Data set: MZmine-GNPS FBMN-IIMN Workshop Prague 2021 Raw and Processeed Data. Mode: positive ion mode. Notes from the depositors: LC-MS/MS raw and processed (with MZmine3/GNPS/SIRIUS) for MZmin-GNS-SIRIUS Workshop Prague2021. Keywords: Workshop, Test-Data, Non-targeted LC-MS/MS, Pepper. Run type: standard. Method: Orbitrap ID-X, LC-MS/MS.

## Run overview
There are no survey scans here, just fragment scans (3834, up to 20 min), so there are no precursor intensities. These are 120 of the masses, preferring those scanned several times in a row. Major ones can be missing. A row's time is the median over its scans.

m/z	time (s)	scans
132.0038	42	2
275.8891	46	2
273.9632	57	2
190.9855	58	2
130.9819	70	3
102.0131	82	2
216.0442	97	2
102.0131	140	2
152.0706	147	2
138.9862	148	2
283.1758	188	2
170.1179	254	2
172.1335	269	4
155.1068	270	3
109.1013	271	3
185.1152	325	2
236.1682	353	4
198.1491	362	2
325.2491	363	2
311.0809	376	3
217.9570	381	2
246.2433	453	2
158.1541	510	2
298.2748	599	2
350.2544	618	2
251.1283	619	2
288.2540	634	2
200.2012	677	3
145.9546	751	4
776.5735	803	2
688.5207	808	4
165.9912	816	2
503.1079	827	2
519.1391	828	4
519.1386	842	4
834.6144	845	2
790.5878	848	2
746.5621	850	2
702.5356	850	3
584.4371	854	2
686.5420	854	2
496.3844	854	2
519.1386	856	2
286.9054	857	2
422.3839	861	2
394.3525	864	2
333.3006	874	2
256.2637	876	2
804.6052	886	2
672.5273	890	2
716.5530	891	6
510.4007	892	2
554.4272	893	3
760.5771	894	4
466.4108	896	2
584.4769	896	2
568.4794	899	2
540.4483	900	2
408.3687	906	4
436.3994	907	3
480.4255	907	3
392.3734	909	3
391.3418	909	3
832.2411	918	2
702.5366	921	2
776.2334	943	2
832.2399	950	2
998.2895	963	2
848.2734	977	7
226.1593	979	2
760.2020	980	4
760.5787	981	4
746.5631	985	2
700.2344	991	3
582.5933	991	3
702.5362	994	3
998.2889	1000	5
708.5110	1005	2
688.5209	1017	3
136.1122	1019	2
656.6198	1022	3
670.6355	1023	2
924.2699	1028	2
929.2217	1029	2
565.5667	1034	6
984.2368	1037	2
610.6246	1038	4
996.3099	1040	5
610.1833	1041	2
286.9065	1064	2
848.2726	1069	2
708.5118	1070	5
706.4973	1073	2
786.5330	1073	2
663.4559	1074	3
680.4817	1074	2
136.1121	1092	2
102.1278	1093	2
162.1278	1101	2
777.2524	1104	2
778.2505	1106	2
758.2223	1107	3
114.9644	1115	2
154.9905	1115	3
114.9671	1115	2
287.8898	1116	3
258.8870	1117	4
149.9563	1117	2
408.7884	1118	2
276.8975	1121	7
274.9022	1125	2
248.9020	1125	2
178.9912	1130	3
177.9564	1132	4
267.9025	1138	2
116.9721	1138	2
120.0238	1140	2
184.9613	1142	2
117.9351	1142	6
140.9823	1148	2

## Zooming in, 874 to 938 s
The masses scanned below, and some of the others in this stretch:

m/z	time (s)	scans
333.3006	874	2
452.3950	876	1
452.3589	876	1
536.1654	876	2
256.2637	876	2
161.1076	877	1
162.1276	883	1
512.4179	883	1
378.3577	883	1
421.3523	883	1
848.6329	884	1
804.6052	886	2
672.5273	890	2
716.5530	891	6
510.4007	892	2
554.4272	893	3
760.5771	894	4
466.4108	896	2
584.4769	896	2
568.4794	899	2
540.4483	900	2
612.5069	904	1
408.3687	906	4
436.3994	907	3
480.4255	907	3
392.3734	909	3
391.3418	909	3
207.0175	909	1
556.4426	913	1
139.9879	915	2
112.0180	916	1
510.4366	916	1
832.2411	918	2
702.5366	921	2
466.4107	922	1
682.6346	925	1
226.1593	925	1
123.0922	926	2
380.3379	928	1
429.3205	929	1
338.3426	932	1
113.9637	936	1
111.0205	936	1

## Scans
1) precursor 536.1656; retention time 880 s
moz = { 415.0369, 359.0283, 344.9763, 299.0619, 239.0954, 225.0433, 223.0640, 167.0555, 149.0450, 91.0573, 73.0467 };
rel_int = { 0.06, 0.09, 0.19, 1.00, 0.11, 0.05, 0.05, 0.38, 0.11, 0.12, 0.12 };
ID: Reads as siloxane background ion.

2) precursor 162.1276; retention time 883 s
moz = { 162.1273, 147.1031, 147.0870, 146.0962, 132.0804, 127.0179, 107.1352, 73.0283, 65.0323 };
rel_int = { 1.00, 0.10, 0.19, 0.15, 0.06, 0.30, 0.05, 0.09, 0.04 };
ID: Best ion formula, uncertain: C11H16N+.

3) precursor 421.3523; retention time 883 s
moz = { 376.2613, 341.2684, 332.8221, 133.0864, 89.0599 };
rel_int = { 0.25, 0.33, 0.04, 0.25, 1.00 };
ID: Best ion formula, uncertain: C23H49O6+.
Candidates for C23H48O6 [M+H]+, with the chance of each:
  2-[2-[2-[2-(2-tridecoxyethoxy)ethoxy]ethoxy]ethoxy]ethanol, CCCCCCCCCCCCCOCCOCCOCCOCCOCCO, p=0.14
  CCC(CCCCCCOCCOCCOCCOCCOCCO)CC(C)C, p=0.04
  CC(C)CC(C)CCCC(C)CCOCCOCCOCCOCCOCCO, p=0.03
  not listed, p=0.79
Assigned peaks:
  m/z 341.2684 C20H37O4+

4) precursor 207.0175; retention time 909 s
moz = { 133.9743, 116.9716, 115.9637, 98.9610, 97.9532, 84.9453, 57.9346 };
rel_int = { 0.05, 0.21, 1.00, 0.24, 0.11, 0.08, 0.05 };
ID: Reads as inorganic or metal-containing ion.

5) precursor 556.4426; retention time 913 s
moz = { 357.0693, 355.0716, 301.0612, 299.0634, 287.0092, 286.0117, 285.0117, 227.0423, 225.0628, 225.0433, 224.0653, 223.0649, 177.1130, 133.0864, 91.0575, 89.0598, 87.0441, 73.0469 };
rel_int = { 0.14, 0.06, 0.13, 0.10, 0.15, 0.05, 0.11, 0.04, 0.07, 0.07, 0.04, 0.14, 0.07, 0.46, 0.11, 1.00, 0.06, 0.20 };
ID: Ion C28H62NO9+, likely [M+NH4]+ of C28H58O9; structure open.
Candidates for C28H58O9 [M+NH4]+, with the chance of each:
  Octaethylene glycol monododecyl ether, CCCCCCCCCCCCOCCOCCOCCOCCOCCOCCOCCOCCO, p=0.47
  not listed, p=0.53
Assigned peaks:
  m/z 87.0441 C4H7O2+
  m/z 89.0598 C4H9O2+
  m/z 133.0864 C6H13O3+

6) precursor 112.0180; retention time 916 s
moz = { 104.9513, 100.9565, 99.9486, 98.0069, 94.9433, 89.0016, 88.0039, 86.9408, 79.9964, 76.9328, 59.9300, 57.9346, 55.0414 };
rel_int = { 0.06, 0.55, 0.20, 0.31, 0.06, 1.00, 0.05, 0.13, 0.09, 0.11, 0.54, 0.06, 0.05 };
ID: Reads as inorganic or metal-containing ion.

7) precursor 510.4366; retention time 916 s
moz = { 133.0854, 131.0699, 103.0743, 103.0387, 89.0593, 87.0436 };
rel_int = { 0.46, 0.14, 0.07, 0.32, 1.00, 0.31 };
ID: Tentatively CCCCCCCCCCCCCCCOCCOCCOCCOCCOCCOCCO or a related isomer (C27H56O7, [M+NH4]+).
Assigned peaks:
  m/z 87.0436 C4H7O2+
  m/z 103.0387 C4H7O3+
  m/z 103.0743 C5H11O2+
  m/z 131.0699 C6H11O3+

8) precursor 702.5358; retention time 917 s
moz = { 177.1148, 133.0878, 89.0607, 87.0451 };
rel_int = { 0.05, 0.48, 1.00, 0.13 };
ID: Best ion formula, uncertain: C35H76NO12+.

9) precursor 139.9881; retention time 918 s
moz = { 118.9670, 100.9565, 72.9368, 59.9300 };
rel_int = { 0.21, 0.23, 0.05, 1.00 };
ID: Reads as inorganic or metal-containing ion.

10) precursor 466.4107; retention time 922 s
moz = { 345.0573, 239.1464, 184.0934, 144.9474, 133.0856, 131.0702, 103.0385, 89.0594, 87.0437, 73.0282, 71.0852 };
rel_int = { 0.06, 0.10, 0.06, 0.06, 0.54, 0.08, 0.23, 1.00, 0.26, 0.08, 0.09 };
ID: No annotation.

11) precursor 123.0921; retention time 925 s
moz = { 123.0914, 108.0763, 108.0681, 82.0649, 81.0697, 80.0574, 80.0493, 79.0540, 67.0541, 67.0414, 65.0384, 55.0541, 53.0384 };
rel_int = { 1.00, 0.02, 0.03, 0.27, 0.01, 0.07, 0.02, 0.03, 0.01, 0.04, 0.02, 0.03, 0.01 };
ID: Ranked ion formulas (unconfirmed): C7H11N2+, score 0.86. If right, neutral C7H10N2, [M+H]+. If C7H11N2+: fragment formulas: 82.0649 C5H8N+, 81.0697 C6H9+, 80.0493 C5H6N+, 79.0540 C6H7+, 67.0541 C5H7+, 65.0384 C5H5+, 55.0541 C4H7+, 53.0384 C4H5+. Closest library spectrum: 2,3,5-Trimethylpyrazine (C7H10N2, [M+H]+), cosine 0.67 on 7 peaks; too weak to name it.

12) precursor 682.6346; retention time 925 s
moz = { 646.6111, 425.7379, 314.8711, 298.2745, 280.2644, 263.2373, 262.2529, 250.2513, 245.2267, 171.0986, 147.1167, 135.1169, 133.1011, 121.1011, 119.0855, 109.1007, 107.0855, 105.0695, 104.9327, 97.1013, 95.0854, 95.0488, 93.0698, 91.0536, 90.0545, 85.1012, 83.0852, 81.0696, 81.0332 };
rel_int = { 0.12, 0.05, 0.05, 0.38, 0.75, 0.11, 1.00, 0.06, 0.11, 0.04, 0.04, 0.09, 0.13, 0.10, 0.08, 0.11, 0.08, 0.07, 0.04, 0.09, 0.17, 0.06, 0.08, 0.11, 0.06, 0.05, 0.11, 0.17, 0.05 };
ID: Tentatively the lipid Cer 42:1;O4 (C42H83NO5, [M+H]+).
Assigned peaks:
  m/z 81.0332 C5H5O+
  m/z 81.0696 C6H9+
  m/z 83.0852 C6H11+
  m/z 85.1012 C6H13+
  m/z 90.0545 C3H8NO2+
  m/z 91.0536 C7H7+
  m/z 93.0698 C7H9+
  m/z 95.0488 C6H7O+
  m/z 95.0854 C7H11+
  m/z 97.1013 C7H13+
  m/z 105.0695 C8H9+
  m/z 107.0855 C8H11+
  m/z 109.1007 C8H13+
  m/z 119.0855 C9H11+
  m/z 121.1011 C9H13+
  m/z 133.1011 C10H13+
  m/z 135.1169 C10H15+
  m/z 147.1167 C11H15+
  m/z 245.2267 C18H29+
  m/z 250.2513 C17H32N+
  m/z 262.2529 C18H32N+
  m/z 263.2373 C18H31O+
  m/z 280.2644 C18H34NO+
  m/z 298.2745 C18H36NO2+
  m/z 646.6111 C42H80NO3+ (2 H2O lost)

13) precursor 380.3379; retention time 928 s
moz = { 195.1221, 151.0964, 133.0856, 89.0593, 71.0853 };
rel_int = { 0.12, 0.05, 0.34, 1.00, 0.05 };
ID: [M+NH4]+ of C20H42O5; probably 3,6,9,12-Tetraoxatetracosan-1-ol, CCCCCCCCCCCCOCCOCCOCCOCCO or a near isomer.
Candidates for C20H42O5 [M+NH4]+, with the chance of each:
  3,6,9,12-Tetraoxatetracosan-1-ol, CCCCCCCCCCCCOCCOCCOCCOCCO, p=0.34
  2-[2-[2-(2-dodecan-2-yloxyethoxy)ethoxy]ethoxy]ethanol, CCCCCCCCCCC(C)OCCOCCOCCOCCO, p=0.09
  2-[2-[2-(2-dodecan-3-yloxyethoxy)ethoxy]ethoxy]ethanol, CCCCCCCCCC(CC)OCCOCCOCCOCCO, p=0.06
  not listed, p=0.51
Assigned peaks:
  m/z 71.0853 C5H11+
  m/z 151.0964 C6H15O4+
  m/z 195.1221 C8H19O5+ (C12H27N lost)

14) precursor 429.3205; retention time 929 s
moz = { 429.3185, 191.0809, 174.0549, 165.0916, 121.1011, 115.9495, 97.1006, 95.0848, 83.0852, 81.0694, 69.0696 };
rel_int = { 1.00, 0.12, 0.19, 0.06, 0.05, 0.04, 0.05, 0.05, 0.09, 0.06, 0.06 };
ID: Unassigned.

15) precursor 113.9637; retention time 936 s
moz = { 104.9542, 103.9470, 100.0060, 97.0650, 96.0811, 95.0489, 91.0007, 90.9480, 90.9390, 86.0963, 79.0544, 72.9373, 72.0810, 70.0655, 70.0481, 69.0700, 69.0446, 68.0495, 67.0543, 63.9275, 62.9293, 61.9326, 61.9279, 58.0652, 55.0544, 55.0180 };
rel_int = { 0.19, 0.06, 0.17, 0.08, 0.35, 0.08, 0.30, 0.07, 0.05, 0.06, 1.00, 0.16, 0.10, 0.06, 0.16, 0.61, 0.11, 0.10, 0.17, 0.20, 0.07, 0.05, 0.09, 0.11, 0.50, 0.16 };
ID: Unknown.

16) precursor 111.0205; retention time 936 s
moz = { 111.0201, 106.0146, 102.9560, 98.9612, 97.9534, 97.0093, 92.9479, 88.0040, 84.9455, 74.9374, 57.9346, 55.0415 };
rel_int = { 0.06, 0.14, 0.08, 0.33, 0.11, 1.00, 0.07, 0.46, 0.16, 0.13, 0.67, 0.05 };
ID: Reads as inorganic or metal-containing ion.

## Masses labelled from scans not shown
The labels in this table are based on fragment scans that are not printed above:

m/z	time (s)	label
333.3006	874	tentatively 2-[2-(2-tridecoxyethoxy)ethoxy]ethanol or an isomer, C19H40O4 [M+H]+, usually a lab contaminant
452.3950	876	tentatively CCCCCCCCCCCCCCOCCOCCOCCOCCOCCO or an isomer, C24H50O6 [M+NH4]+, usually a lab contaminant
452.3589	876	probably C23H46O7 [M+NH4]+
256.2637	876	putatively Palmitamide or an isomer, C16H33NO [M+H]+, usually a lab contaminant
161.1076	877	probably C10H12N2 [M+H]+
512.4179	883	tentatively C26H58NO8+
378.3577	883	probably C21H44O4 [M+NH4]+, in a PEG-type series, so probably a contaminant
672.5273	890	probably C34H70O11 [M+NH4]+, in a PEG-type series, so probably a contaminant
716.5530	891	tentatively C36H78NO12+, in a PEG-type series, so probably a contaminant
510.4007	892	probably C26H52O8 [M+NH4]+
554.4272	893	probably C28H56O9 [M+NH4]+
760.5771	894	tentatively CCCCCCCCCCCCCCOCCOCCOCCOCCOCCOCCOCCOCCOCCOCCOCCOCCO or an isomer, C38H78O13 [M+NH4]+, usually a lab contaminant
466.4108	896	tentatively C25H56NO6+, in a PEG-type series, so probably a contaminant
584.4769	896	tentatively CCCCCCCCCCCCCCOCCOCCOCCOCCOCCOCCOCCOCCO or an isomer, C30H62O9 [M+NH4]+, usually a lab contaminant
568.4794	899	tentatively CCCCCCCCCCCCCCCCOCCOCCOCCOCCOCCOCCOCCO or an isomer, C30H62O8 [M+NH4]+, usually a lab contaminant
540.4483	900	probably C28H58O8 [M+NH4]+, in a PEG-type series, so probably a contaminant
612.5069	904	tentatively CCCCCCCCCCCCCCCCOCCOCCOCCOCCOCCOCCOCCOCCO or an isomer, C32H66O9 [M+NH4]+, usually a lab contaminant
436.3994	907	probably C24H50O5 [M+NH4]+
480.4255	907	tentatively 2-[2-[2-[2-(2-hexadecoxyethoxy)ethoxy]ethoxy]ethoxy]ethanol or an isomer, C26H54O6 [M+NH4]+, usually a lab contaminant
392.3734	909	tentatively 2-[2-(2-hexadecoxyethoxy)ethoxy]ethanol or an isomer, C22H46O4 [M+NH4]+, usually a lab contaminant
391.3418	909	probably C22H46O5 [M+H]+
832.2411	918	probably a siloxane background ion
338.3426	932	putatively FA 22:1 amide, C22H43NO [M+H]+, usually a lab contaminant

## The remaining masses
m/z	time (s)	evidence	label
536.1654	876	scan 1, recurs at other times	probably a siloxane background ion (perhaps background, or a peak's tail)
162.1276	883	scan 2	tentatively C11H16N+
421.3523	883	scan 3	tentatively C23H49O6+
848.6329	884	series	probably a PEG-type polymer or detergent, one of a series with steps of C2H4O
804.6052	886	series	probably a PEG-type polymer or detergent, one of a series with steps of C2H4O
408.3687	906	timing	probably [M+NH4]+ of the molecule that gives 391.3418 (C22H46O5)
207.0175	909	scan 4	probably an inorganic or metal-containing ion
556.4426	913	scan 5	probably C28H58O9 [M+NH4]+
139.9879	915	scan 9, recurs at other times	probably an inorganic or metal-containing ion (perhaps background, or a peak's tail)
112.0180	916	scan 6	probably an inorganic or metal-containing ion
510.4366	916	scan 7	tentatively CCCCCCCCCCCCCCCOCCOCCOCCOCCOCCOCCO or an isomer, C27H56O7 [M+NH4]+, usually a lab contaminant
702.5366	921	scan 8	tentatively C35H76NO12+
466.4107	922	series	probably a PEG-type polymer or detergent, one of a series with steps of C2H4O
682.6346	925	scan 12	tentatively Cer 42:1;O4, C42H83NO5 [M+H]+
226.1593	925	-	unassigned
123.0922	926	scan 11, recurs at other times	unassigned (perhaps background, or a peak's tail)
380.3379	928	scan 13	likely 3,6,9,12-Tetraoxatetracosan-1-ol or an isomer, C20H42O5 [M+NH4]+, usually a lab contaminant
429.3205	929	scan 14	unassigned
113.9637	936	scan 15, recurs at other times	unassigned (perhaps background, or a peak's tail)
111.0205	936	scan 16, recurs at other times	probably an inorganic or metal-containing ion (perhaps background, or a peak's tail)

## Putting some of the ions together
- At 909 s, 2 masses probably come from one molecule, C22H46O5: 391.3418 [M+H]+ and 408.3687 [M+NH4]+.